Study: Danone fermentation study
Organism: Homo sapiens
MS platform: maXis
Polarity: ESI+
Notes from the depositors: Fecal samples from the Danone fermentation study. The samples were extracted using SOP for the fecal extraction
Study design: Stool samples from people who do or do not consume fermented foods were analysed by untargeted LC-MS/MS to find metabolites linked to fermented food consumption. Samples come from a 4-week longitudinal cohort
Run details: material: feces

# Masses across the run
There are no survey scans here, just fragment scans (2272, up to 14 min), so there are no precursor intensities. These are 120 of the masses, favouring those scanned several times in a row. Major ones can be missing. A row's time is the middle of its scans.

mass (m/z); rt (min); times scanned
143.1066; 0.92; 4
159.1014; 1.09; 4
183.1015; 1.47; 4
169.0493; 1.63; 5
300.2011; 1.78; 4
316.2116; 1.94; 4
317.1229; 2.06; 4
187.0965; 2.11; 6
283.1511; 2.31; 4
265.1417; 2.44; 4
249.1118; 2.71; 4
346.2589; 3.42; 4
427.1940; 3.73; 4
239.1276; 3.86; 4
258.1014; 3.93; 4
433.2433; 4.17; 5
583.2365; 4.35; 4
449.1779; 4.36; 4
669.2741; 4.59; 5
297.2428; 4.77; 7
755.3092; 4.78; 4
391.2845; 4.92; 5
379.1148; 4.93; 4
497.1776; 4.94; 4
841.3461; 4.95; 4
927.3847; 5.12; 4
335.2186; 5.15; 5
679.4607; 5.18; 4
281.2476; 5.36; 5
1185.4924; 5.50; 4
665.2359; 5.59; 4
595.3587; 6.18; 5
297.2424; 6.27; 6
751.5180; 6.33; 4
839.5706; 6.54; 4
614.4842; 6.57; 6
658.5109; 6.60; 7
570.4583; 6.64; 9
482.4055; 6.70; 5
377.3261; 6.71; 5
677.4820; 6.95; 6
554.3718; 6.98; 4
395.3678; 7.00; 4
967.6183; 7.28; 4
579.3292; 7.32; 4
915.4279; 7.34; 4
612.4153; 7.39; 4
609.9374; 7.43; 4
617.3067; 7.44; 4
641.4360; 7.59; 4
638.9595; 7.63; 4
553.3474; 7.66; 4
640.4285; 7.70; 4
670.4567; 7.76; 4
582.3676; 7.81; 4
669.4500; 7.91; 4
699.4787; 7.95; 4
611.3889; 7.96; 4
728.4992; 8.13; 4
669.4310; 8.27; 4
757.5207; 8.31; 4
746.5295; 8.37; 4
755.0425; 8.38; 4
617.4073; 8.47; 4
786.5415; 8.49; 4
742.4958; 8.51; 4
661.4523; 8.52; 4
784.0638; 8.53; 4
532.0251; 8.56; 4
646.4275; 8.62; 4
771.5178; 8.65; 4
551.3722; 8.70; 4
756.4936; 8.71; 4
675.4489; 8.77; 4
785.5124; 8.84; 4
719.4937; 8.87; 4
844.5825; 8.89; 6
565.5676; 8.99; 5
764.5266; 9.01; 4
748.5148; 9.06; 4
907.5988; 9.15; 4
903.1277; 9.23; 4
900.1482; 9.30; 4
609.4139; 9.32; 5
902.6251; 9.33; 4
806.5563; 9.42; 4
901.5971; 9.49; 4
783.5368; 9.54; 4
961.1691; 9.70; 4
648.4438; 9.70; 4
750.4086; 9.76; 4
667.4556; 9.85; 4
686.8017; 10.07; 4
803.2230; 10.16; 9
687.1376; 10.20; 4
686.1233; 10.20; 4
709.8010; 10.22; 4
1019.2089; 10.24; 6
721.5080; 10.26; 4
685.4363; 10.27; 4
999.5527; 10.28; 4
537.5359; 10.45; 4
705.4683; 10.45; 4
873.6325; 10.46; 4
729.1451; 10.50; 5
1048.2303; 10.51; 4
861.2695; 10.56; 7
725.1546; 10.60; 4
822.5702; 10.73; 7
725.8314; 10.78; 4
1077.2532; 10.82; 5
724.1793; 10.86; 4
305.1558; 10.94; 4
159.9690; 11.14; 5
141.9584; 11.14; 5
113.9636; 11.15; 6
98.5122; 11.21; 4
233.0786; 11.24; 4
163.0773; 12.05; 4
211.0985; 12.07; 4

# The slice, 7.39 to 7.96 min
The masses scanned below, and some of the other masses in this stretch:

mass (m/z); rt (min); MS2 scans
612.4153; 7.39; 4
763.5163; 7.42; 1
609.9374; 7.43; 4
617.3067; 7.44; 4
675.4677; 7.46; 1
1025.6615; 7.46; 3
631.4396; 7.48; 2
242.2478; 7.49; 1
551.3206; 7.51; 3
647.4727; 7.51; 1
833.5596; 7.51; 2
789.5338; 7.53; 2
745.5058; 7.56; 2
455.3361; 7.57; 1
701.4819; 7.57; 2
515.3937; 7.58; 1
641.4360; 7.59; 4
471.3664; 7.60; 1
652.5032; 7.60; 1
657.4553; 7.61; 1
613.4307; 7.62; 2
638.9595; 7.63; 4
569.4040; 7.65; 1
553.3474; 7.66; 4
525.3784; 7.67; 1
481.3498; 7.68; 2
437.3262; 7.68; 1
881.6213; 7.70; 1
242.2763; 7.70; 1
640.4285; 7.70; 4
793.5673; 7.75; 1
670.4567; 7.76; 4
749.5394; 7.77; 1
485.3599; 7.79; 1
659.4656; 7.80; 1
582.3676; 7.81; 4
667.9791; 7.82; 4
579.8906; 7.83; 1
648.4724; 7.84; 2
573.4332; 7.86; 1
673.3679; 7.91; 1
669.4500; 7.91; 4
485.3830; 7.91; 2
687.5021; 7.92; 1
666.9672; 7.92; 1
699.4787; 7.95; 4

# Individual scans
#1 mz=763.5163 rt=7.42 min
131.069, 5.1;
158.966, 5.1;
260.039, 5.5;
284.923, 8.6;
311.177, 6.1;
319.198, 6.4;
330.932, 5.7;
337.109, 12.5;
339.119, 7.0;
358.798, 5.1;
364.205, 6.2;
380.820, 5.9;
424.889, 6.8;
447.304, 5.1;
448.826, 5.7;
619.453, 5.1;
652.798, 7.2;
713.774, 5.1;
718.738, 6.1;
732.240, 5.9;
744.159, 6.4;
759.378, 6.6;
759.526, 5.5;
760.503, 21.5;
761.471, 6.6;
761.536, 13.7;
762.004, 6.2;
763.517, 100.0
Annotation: Composition C38H76NaO13+; not identified further. Another ion of the same compound would help confirm this.

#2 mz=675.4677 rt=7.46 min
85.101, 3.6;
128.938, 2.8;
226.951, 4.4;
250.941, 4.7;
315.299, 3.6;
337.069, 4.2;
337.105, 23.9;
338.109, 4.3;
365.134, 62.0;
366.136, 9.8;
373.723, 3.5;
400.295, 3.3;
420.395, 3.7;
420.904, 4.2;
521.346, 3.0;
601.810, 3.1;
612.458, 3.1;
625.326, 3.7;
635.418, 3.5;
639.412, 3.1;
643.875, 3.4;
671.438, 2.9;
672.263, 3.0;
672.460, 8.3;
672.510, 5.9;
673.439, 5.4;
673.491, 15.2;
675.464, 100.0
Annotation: Tentative composition C34H68NaO11+. Another ion of the same compound would help confirm this.

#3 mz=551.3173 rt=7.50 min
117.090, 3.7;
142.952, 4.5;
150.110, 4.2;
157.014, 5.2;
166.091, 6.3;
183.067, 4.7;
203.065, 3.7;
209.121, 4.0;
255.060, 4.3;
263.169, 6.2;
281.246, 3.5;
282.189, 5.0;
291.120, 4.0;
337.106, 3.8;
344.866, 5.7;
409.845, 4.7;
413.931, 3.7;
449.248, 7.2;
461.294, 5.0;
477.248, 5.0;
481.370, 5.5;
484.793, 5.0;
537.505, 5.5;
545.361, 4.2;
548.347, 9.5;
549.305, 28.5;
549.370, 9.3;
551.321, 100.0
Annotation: Tentative composition C28H48NaO9+. Another ion of the same compound would help confirm this.

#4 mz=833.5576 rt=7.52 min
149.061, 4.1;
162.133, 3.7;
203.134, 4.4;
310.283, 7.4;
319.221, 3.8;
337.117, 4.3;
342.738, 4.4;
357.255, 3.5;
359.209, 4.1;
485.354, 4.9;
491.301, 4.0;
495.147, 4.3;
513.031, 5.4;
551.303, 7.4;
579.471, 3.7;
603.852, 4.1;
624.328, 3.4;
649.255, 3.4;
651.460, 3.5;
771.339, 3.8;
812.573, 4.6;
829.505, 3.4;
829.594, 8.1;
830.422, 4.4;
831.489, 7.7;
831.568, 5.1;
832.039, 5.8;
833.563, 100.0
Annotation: Tentative composition C42H82NaO14+. Another ion of the same compound would help confirm this.

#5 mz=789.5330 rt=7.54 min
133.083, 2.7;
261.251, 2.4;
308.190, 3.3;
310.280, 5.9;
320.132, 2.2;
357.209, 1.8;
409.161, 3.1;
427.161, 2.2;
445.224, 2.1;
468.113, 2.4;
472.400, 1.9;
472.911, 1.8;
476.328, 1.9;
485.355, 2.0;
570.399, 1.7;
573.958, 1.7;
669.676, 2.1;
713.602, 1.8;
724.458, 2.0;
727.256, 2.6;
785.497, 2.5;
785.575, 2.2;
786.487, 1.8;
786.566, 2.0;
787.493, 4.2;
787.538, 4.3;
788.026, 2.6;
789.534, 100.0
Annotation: Composition C40H78NaO13+; not identified further. Another ion of the same compound would help confirm this.

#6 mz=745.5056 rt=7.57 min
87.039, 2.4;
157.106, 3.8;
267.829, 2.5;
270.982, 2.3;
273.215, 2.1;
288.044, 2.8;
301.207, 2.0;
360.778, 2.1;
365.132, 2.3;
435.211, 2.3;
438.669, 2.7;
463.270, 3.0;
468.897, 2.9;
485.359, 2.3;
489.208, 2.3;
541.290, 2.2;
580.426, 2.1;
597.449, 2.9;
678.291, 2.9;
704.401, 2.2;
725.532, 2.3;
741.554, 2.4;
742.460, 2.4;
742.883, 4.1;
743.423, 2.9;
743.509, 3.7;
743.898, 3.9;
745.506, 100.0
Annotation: Tentative composition C38H74NaO12+. This scan alone may not settle the call.

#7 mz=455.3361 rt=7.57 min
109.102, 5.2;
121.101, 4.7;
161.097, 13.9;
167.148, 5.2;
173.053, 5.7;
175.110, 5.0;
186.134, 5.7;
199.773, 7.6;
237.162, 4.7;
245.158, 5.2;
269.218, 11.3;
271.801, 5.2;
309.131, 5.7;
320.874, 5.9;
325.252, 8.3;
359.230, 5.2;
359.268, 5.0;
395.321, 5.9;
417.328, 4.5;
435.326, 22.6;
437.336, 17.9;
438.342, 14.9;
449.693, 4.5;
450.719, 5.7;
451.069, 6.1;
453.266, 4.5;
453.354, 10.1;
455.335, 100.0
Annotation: Small ions: 121.101 C9H13+, 109.102 C8H13+.

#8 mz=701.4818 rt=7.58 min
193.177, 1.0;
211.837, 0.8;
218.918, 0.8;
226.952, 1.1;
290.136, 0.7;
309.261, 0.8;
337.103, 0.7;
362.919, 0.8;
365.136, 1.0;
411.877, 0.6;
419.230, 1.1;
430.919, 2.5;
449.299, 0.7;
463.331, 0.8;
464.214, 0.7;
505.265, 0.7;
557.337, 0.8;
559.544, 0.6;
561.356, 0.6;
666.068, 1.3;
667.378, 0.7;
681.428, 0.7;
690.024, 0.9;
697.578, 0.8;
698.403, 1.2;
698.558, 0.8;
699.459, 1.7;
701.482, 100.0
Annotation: Tentative composition C36H70NaO11+. This scan alone may not settle the call.

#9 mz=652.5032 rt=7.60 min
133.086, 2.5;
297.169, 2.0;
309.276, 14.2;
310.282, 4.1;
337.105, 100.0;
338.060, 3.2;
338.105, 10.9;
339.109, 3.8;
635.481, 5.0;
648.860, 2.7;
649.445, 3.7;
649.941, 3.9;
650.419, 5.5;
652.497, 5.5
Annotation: Tentative composition C34H70NO10+. This scan alone may not settle the call.

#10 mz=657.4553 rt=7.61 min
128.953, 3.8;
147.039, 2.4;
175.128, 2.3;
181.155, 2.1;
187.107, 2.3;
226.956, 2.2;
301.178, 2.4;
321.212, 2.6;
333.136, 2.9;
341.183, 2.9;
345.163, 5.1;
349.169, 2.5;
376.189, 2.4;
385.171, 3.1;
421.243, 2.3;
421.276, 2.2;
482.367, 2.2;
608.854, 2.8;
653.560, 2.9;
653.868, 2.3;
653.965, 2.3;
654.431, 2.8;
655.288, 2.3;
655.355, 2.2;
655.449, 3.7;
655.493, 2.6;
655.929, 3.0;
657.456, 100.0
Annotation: Tentative composition C34H66NaO10+. Another ion of the same compound would help confirm this.

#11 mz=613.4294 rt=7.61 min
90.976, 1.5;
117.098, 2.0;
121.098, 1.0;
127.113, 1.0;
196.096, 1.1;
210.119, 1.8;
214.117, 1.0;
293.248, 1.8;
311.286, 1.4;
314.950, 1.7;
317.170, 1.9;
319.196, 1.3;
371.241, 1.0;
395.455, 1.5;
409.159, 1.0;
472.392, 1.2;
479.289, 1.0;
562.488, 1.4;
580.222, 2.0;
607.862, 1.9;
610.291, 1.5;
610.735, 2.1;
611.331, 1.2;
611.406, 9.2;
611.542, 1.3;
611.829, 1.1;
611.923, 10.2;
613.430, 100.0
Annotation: Tentative composition C32H62NaO9+. Another ion of the same compound would help confirm this.

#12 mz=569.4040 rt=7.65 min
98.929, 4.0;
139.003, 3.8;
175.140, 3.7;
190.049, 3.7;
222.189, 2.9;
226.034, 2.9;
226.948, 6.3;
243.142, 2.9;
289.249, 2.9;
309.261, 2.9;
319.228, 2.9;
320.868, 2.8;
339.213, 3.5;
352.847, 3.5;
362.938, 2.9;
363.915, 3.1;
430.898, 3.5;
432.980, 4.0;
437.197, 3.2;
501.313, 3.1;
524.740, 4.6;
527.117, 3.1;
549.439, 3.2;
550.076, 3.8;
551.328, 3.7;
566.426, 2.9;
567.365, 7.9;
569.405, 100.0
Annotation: Tentative composition C30H58NaO8+. Another ion of the same compound would help confirm this.

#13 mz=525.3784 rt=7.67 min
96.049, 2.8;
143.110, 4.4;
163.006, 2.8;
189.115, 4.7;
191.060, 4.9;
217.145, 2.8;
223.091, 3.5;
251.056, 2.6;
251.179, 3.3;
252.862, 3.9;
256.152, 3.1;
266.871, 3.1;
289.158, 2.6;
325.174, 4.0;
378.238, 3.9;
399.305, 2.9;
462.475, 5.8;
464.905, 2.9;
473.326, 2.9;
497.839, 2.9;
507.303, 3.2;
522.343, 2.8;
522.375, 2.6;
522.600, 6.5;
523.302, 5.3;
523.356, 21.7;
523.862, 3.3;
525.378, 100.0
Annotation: Tentative composition C28H54NaO7+. This scan alone may not settle the call.

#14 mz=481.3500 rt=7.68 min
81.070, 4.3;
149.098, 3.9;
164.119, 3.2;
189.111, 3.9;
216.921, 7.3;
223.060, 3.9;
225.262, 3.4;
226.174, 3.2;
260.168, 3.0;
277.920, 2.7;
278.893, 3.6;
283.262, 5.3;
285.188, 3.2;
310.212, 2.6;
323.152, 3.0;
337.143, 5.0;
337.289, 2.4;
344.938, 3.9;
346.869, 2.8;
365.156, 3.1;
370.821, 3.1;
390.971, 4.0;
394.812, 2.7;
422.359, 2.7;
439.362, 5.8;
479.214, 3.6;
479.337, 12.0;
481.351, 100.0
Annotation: Composition C26H50NaO6+; not identified further. Another ion of the same compound would help confirm this.

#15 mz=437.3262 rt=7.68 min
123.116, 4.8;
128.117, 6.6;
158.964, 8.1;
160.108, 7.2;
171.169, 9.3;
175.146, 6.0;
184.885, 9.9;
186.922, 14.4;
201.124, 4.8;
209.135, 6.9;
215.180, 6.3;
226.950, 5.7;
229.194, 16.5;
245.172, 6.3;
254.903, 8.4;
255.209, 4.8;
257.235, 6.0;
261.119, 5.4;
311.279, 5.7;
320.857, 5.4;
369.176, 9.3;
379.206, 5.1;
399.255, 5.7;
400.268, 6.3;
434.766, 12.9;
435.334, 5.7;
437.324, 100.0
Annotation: Tentative composition C26H45O5+. This scan alone may not settle the call.

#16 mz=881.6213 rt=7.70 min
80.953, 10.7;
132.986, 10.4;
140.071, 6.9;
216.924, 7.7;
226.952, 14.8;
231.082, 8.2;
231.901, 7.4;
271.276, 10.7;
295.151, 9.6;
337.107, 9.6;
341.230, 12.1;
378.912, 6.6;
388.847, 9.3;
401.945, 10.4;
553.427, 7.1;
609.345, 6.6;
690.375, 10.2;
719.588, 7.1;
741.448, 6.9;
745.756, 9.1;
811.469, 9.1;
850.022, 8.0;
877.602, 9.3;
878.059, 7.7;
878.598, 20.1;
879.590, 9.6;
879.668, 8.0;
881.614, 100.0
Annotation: Small ions: 140.071 C7H10NO2+.

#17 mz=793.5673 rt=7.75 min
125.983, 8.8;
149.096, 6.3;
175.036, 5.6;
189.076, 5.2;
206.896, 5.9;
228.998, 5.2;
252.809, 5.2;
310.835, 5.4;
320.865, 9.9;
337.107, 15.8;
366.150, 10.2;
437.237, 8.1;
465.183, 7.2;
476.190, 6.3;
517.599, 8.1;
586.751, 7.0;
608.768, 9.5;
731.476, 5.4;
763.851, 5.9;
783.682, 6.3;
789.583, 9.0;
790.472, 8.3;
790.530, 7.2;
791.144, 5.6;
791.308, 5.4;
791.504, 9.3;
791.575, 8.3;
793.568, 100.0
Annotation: Tentative composition C40H82NaO13+. Another ion of the same compound would help confirm this.

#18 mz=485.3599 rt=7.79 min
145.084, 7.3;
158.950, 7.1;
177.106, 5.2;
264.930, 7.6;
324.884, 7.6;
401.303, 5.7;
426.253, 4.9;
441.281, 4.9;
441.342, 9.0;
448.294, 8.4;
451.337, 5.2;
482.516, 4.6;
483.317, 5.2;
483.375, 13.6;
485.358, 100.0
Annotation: Composition C29H50NaO4+; not identified further. Another ion of the same compound would help confirm this.

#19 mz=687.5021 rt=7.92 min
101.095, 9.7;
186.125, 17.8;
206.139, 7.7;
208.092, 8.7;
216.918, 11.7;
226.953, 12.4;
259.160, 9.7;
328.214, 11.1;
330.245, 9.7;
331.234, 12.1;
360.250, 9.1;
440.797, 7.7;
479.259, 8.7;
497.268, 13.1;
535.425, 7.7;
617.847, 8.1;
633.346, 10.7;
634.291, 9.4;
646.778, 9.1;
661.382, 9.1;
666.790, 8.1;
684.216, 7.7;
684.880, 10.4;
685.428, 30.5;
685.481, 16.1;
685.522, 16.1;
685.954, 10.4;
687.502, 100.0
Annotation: Tentative composition C35H73N2NaO7P+. Another ion of the same compound would help confirm this.

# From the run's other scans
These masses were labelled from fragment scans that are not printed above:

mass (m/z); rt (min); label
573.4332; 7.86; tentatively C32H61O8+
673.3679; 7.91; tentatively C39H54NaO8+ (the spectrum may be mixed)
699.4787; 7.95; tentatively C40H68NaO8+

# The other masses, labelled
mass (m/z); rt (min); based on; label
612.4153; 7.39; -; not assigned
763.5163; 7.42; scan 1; probably C38H76NaO13+
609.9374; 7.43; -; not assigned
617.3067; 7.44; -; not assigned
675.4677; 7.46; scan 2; tentatively C34H68NaO11+
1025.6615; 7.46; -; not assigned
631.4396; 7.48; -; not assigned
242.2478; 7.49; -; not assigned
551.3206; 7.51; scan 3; tentatively C28H48NaO9+
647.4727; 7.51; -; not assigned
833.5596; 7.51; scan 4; tentatively C42H82NaO14+, in a PEG-type series, so probably a contaminant
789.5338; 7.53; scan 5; probably C40H78NaO13+, in a PEG-type series, so probably a contaminant
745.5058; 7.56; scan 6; tentatively C38H74NaO12+, in a PEG-type series, so probably a contaminant
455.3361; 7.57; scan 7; not assigned
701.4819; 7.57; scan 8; tentatively C36H70NaO11+, in a PEG-type series, so probably a contaminant
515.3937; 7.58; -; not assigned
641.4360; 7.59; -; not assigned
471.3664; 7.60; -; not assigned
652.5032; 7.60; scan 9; tentatively C34H70NO10+
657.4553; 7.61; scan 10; tentatively C34H66NaO10+, in a PEG-type series, so probably a contaminant
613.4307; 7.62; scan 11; tentatively C32H62NaO9+, in a PEG-type series, so probably a contaminant
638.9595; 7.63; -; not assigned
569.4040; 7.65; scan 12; tentatively C30H58NaO8+, in a PEG-type series, so probably a contaminant
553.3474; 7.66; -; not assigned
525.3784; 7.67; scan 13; tentatively C28H54NaO7+, in a PEG-type series, so probably a contaminant
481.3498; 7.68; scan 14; probably C26H50NaO6+
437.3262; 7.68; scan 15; tentatively C26H45O5+
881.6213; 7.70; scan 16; not assigned
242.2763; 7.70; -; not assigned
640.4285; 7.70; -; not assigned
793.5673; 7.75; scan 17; tentatively C40H82NaO13+
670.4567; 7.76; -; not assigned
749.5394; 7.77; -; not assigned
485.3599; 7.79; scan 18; probably C29H50NaO4+
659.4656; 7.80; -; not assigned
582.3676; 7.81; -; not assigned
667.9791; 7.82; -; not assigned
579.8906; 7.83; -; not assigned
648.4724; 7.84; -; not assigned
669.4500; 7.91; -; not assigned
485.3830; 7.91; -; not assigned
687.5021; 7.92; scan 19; tentatively C35H73N2NaO7P+
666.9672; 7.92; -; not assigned